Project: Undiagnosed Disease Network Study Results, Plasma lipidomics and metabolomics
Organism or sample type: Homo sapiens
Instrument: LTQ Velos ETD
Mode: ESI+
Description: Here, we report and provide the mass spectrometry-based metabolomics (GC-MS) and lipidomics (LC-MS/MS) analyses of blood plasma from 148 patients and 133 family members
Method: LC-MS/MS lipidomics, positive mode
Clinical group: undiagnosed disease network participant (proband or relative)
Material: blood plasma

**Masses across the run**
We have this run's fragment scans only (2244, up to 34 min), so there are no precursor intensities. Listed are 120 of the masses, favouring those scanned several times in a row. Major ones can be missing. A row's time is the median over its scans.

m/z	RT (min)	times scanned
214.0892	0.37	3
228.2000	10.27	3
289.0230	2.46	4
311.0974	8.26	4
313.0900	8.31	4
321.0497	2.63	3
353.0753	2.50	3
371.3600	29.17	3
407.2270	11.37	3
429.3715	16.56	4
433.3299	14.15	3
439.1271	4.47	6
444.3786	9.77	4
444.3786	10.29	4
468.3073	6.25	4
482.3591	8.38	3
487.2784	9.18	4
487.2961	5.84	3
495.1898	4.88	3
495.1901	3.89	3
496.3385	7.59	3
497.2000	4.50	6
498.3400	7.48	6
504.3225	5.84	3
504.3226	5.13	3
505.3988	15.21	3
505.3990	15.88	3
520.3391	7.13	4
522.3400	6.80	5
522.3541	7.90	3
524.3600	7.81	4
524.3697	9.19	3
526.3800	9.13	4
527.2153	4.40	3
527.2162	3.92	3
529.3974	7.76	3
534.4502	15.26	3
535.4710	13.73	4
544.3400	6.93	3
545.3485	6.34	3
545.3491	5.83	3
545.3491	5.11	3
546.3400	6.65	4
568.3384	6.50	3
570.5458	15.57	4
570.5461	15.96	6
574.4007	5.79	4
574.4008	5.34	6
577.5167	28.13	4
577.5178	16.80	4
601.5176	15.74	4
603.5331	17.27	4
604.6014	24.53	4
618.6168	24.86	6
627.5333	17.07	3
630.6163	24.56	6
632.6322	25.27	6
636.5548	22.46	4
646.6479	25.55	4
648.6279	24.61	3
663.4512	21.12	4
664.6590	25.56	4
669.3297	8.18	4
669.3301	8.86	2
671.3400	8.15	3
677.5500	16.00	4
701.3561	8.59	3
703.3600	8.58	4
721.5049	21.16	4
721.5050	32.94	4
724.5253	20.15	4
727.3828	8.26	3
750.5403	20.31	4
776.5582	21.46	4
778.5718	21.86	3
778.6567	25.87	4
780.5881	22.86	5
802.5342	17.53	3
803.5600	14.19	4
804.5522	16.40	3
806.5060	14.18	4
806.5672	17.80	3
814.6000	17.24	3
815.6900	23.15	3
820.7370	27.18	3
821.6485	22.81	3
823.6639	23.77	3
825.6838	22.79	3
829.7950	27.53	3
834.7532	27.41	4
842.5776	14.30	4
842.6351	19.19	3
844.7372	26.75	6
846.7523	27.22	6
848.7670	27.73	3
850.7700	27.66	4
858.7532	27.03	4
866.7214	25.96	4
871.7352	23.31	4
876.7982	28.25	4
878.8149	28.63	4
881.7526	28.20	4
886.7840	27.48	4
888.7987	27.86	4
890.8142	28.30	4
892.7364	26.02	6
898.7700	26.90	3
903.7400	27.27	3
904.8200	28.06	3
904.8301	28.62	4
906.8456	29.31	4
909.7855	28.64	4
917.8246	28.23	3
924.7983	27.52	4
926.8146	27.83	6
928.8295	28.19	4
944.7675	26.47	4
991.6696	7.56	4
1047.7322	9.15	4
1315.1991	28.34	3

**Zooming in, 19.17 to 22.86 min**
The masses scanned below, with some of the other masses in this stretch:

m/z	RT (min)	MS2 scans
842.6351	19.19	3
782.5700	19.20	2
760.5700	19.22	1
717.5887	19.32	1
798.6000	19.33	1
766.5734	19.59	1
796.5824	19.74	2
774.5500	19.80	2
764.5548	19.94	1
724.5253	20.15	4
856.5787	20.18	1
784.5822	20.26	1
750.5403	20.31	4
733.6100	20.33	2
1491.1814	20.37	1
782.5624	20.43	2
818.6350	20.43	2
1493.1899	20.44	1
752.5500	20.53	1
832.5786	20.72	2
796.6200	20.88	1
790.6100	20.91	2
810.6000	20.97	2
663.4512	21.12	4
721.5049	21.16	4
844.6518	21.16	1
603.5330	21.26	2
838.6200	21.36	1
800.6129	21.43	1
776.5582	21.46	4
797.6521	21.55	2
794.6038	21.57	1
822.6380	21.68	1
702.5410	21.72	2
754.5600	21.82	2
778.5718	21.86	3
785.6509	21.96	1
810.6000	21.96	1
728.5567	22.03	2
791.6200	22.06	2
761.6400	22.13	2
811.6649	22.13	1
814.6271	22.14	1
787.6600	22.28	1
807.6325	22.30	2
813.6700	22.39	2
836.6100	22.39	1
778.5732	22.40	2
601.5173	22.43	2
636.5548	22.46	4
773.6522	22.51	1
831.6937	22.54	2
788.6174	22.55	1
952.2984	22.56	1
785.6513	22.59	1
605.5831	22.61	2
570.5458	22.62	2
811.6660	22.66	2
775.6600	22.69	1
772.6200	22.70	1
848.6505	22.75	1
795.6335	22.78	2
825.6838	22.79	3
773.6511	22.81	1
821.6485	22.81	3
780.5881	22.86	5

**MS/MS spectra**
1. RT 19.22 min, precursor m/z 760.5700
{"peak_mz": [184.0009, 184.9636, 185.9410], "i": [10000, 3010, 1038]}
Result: Ion formula probably C45H78NO8+.
Peak formulas, by exact mass: m/z 184.0009 C7H4O6+•

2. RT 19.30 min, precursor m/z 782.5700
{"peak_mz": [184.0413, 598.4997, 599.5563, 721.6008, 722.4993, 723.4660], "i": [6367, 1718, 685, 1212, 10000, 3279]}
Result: Ion formula probably C44H81NO8P+. This scan alone may not settle the call. Much of the strong signal is not assigned to this ion.

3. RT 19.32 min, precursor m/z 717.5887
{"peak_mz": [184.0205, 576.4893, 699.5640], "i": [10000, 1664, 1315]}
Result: Ion formula probably C40H82N2O6P+. This scan alone may not settle the call. Much of the strong signal is not assigned to this ion.

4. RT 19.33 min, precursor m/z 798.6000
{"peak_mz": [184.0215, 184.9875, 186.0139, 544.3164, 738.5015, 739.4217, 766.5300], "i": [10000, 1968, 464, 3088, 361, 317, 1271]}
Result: Ion formula probably C45H85NO8P+. This scan alone may not settle the call.

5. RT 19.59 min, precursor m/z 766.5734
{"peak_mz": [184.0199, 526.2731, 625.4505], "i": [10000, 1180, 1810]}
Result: Ion formula probably C44H81NO7P+. Much of the strong signal is not assigned to this ion.

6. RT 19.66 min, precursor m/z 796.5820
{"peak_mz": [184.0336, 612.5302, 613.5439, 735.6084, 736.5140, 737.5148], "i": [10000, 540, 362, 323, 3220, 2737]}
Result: Composition C45H83NO8P+; not identified further. This scan alone may not settle the call.

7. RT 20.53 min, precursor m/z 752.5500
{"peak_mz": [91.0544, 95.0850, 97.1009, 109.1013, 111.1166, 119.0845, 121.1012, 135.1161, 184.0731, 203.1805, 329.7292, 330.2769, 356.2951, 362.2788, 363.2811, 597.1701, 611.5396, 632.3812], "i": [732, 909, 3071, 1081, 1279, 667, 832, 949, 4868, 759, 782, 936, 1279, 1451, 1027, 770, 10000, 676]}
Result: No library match. No formula scored well. Low-mass fragments fit 121.1012 C9H13+, 111.1166 C8H15+, 109.1013 C8H13+, 97.1009 C7H13+, 95.0850 C7H11+, 91.0544 C7H7+.

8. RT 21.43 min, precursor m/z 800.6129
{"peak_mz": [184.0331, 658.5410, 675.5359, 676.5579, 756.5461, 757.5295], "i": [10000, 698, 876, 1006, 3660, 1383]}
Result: Composition C45H87NO8P+; not identified further. This scan alone may not settle the call.

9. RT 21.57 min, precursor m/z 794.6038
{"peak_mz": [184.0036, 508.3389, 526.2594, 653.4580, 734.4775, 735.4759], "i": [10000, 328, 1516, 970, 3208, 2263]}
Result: Ion formula probably C46H85NO7P+. This scan alone may not settle the call. Estimated probability 0.84.

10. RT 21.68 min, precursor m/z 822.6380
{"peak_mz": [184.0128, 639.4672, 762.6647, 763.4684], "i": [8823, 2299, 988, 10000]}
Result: Ion formula probably C48H89NO7P+. This scan alone may not settle the call.

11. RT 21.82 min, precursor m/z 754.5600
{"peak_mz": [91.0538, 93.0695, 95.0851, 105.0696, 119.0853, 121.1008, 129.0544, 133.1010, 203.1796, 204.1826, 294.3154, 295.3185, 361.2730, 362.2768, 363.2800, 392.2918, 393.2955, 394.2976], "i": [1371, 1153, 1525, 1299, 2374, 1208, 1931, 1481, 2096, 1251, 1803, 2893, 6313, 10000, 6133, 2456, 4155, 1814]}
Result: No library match. No formula scored well. Low-mass fragments fit 133.1010 C10H13+, 129.0544 C6H9O3+, 121.1008 C9H13+, 119.0853 C9H11+, 105.0696 C8H9+, 95.0851 C7H11+, 93.0695 C7H9+, 91.0538 C7H7+.

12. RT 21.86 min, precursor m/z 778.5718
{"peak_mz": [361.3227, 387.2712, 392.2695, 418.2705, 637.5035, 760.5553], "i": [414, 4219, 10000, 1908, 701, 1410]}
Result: Composition C45H81NO7P+; not identified further. Estimated probability 0.95. Class: Glycerophospholipids. This scan alone may not settle the call.
Peak formulas, by exact mass: m/z 418.2705 C21H41NO5P+

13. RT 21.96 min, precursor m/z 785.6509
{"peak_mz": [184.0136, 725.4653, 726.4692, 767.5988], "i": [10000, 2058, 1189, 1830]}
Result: Probably SM 40:2;O2, C45H89N2O6P, as [M+H]+. Estimated probability 0.73.

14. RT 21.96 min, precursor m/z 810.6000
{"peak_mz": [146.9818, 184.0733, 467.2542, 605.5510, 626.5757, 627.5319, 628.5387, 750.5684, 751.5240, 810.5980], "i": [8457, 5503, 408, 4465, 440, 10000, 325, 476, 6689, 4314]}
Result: Composition C44H86NNaO8P+; not identified further. This scan alone may not settle the call. Estimated probability 0.92.
Peak formulas, by exact mass: m/z 146.9818 C2H5NaO4P+ | m/z 467.2542 C23H41NaO6P+ | m/z 605.5510 C39H73O4+ | m/z 751.5240 C41H77NaO8P+ (loss of C3H9N) | m/z 810.5980 C44H86NNaO8P+ precursor

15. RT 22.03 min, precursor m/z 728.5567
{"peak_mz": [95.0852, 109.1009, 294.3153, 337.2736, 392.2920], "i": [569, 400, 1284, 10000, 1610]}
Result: Composition C41H79NO7P+; not identified further. Estimated probability 1.00. Class: Glycerophospholipids.
Peak formulas, by exact mass: m/z 95.0852 C7H11+ | m/z 109.1009 C8H13+ | m/z 294.3153 C20H40N+ | m/z 337.2736 C21H37O3+ | m/z 392.2920 C20H43NO4P+

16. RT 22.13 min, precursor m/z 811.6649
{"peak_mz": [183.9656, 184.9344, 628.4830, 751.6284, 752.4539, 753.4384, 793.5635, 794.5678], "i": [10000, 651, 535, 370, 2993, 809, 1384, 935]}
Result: Composition C47H92N2O6P+; not identified further. This scan alone may not settle the call.

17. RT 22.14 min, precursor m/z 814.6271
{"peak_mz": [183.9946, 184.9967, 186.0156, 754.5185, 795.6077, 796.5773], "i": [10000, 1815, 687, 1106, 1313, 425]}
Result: Probably PC 38:2, C46H88NO8P, as [M+H]+. This scan alone may not settle the call. Estimated probability 0.81.
Peak formulas, by exact mass: m/z 186.0156 C3H9NO6P+

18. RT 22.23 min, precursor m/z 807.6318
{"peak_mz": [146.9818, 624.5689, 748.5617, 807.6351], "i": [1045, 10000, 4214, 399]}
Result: A weak lead: SM 40:2;O2, C45H89N2O6P, [M+Na]+. Estimated probability 0.51.
Peak formulas, by exact mass: m/z 146.9818 C2H5NaO4P+ | m/z 748.5617 C42H80NNaO6P+ (loss of C3H9N) | m/z 807.6351 C45H89N2NaO6P+ precursor

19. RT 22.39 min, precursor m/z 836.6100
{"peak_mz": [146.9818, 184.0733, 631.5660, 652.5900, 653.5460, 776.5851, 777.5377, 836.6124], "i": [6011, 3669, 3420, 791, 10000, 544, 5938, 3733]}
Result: Ion formula probably C46H88NNaO8P+. This ion alone may not settle the call. Estimated probability 0.51.
Peak formulas, by exact mass: m/z 146.9818 C2H5NaO4P+ | m/z 631.5660 C41H75O4+ | m/z 777.5377 C43H79NaO8P+ (loss of C3H9N) | m/z 836.6124 C46H88NNaO8P+ precursor

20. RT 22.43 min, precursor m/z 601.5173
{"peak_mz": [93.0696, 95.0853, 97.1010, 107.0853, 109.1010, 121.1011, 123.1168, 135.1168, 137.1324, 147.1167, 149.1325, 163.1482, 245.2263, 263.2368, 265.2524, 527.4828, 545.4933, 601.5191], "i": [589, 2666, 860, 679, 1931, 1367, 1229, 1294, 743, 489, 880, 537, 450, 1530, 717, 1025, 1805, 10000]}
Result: Ion formula probably C39H69O4+. Estimated probability 0.85.
Peak formulas, by exact mass: m/z 93.0696 C7H9+ | m/z 95.0853 C7H11+ | m/z 97.1010 C7H13+ | m/z 107.0853 C8H11+ | m/z 109.1010 C8H13+ | m/z 121.1011 C9H13+ | m/z 123.1168 C9H15+ | m/z 135.1168 C10H15+ | m/z 137.1324 C10H17+ | m/z 147.1167 C11H15+ | m/z 149.1325 C11H17+ | m/z 163.1482 C12H19+ | m/z 245.2263 C18H29+ | m/z 263.2368 C18H31O+ | m/z 265.2524 C18H33O+ | m/z 527.4828 C36H63O2+ (loss of C3H6O2) | m/z 545.4933 C36H65O3+ (loss of C3H4O) | m/z 601.5191 C39H69O4+ precursor

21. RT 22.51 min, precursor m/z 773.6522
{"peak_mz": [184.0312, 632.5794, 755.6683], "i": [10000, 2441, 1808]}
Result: A weak lead: SM 39:1;O2, C44H89N2O6P, [M+H]+. This scan alone may not settle the call. Estimated probability 0.67.

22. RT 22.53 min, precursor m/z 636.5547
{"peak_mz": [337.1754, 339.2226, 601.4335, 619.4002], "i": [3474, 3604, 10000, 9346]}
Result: Ion formula probably C39H74NO5+. This scan alone may not settle the call. Much of the strong signal is not assigned to this ion.

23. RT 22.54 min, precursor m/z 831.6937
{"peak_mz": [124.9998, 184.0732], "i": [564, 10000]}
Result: C47H96N2O7P+; most likely C47H95N2O7P as [M+H]+. No structure assigned. Estimated probability 0.83.
Peak formulas, by exact mass: m/z 124.9998 C2H6O4P+ | m/z 184.0732 C5H15NO4P+

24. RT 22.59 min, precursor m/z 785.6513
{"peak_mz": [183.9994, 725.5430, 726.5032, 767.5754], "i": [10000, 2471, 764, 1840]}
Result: Ion formula probably C45H90N2O6P+. This scan alone may not settle the call.

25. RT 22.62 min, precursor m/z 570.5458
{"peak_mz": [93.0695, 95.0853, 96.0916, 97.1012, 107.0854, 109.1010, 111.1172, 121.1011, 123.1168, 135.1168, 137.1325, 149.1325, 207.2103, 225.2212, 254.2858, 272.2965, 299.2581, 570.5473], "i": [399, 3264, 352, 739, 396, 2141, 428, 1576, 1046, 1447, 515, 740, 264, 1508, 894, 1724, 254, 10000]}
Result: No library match. No formula scored well. Low-mass fragments fit 149.1325 C11H17+, 137.1325 C10H17+, 135.1168 C10H15+, 123.1168 C9H15+, 121.1011 C9H13+, 111.1172 C8H15+, 109.1010 C8H13+, 107.0854 C8H11+, 97.1012 C7H13+, 95.0853 C7H11+, 93.0695 C7H9+.

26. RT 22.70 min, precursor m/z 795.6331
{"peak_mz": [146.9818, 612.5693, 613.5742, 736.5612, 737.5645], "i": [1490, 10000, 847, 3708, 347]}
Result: C44H89N2NaO6P+; most likely C44H89N2O6P as [M+Na]+. No structure assigned. Estimated probability 0.78. Class: Sphingolipids.
Peak formulas, by exact mass: m/z 146.9818 C2H5NaO4P+ | m/z 736.5612 C41H80NNaO6P+ (loss of C3H9N)

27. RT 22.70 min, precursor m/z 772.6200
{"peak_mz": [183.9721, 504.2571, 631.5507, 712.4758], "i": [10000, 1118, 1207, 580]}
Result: Ion formula probably C44H87NO7P+. This scan alone may not settle the call. Much of the strong signal is not assigned to this ion.

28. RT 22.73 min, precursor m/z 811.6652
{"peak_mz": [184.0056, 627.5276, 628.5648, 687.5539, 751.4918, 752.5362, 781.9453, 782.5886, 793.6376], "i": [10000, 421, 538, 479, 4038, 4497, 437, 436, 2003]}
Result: Ion formula probably C47H92N2O6P+. This scan alone may not settle the call.

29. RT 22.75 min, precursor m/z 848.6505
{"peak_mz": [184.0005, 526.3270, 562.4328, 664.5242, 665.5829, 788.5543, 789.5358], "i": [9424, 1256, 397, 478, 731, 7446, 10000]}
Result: Composition C50H91NO7P+; not identified further. This scan alone may not settle the call. Much of the strong signal is not assigned to this ion.

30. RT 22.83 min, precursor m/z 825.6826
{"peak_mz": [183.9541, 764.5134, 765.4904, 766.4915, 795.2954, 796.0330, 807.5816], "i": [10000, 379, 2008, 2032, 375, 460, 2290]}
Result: Composition C48H94N2O6P+; not identified further. This scan alone may not settle the call.

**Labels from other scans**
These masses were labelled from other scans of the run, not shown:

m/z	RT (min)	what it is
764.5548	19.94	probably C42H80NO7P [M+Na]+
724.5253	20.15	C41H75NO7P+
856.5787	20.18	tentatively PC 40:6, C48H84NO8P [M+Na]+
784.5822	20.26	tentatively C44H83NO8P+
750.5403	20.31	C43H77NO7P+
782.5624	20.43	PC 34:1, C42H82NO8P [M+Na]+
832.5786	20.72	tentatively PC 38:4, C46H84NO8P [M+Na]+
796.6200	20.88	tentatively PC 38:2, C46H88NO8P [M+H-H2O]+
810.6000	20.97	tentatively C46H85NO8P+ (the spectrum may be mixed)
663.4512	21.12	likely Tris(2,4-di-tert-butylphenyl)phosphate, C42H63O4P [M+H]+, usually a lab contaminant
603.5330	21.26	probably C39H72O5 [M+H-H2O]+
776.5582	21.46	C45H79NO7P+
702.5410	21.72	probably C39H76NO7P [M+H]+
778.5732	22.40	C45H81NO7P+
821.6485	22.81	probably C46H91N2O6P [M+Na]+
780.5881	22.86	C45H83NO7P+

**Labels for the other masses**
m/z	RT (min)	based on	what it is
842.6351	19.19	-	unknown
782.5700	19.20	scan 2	tentatively C44H81NO8P+ (the spectrum may be mixed)
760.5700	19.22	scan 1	tentatively C45H78NO8+
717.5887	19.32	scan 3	tentatively C40H82N2O6P+ (the spectrum may be mixed)
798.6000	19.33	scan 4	tentatively C45H85NO8P+
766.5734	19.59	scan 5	tentatively C44H81NO7P+ (the spectrum may be mixed)
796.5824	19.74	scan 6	probably C45H83NO8P+
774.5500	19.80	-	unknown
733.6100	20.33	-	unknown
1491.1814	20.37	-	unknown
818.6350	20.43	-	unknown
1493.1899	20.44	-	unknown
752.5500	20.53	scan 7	unknown
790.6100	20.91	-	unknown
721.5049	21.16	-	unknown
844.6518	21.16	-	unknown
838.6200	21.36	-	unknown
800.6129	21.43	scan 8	probably C45H87NO8P+
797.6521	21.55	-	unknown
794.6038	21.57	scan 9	tentatively C46H85NO7P+
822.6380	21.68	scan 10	tentatively C48H89NO7P+
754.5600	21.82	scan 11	unknown
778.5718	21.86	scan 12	probably C45H81NO7P+
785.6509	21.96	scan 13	likely SM 40:2;O2, C45H89N2O6P [M+H]+
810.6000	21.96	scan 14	probably C44H86NNaO8P+
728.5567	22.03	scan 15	C41H79NO7P+
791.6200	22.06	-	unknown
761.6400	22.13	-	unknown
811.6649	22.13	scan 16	probably C47H92N2O6P+
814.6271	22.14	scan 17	likely PC 38:2, C46H88NO8P [M+H]+
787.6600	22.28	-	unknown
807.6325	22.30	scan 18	tentatively SM 40:2;O2, C45H89N2O6P [M+Na]+
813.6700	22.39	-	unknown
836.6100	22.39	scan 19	tentatively C46H88NNaO8P+
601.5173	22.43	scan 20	tentatively C39H69O4+
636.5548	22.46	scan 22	tentatively C39H74NO5+ (the spectrum may be mixed)
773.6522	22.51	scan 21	tentatively SM 39:1;O2, C44H89N2O6P [M+H]+
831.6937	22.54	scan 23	probably C47H95N2O7P [M+H]+
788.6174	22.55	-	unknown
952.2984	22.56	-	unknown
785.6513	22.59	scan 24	tentatively C45H90N2O6P+
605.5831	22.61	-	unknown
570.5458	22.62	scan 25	unknown
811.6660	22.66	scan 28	tentatively C47H92N2O6P+
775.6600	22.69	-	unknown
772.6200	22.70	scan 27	tentatively C44H87NO7P+ (the spectrum may be mixed)
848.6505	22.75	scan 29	probably C50H91NO7P+ (the spectrum may be mixed)
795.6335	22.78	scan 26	probably C44H89N2O6P [M+Na]+
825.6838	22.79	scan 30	probably C48H94N2O6P+
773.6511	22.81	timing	probably [M+H]+ of the molecule that gives 795.6335 (C44H89N2O6P)

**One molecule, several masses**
- At 22.78 min, 2 masses probably come from one molecule, C44H89N2O6P: 795.6335 [M+Na]+ and 773.6511 [M+H]+.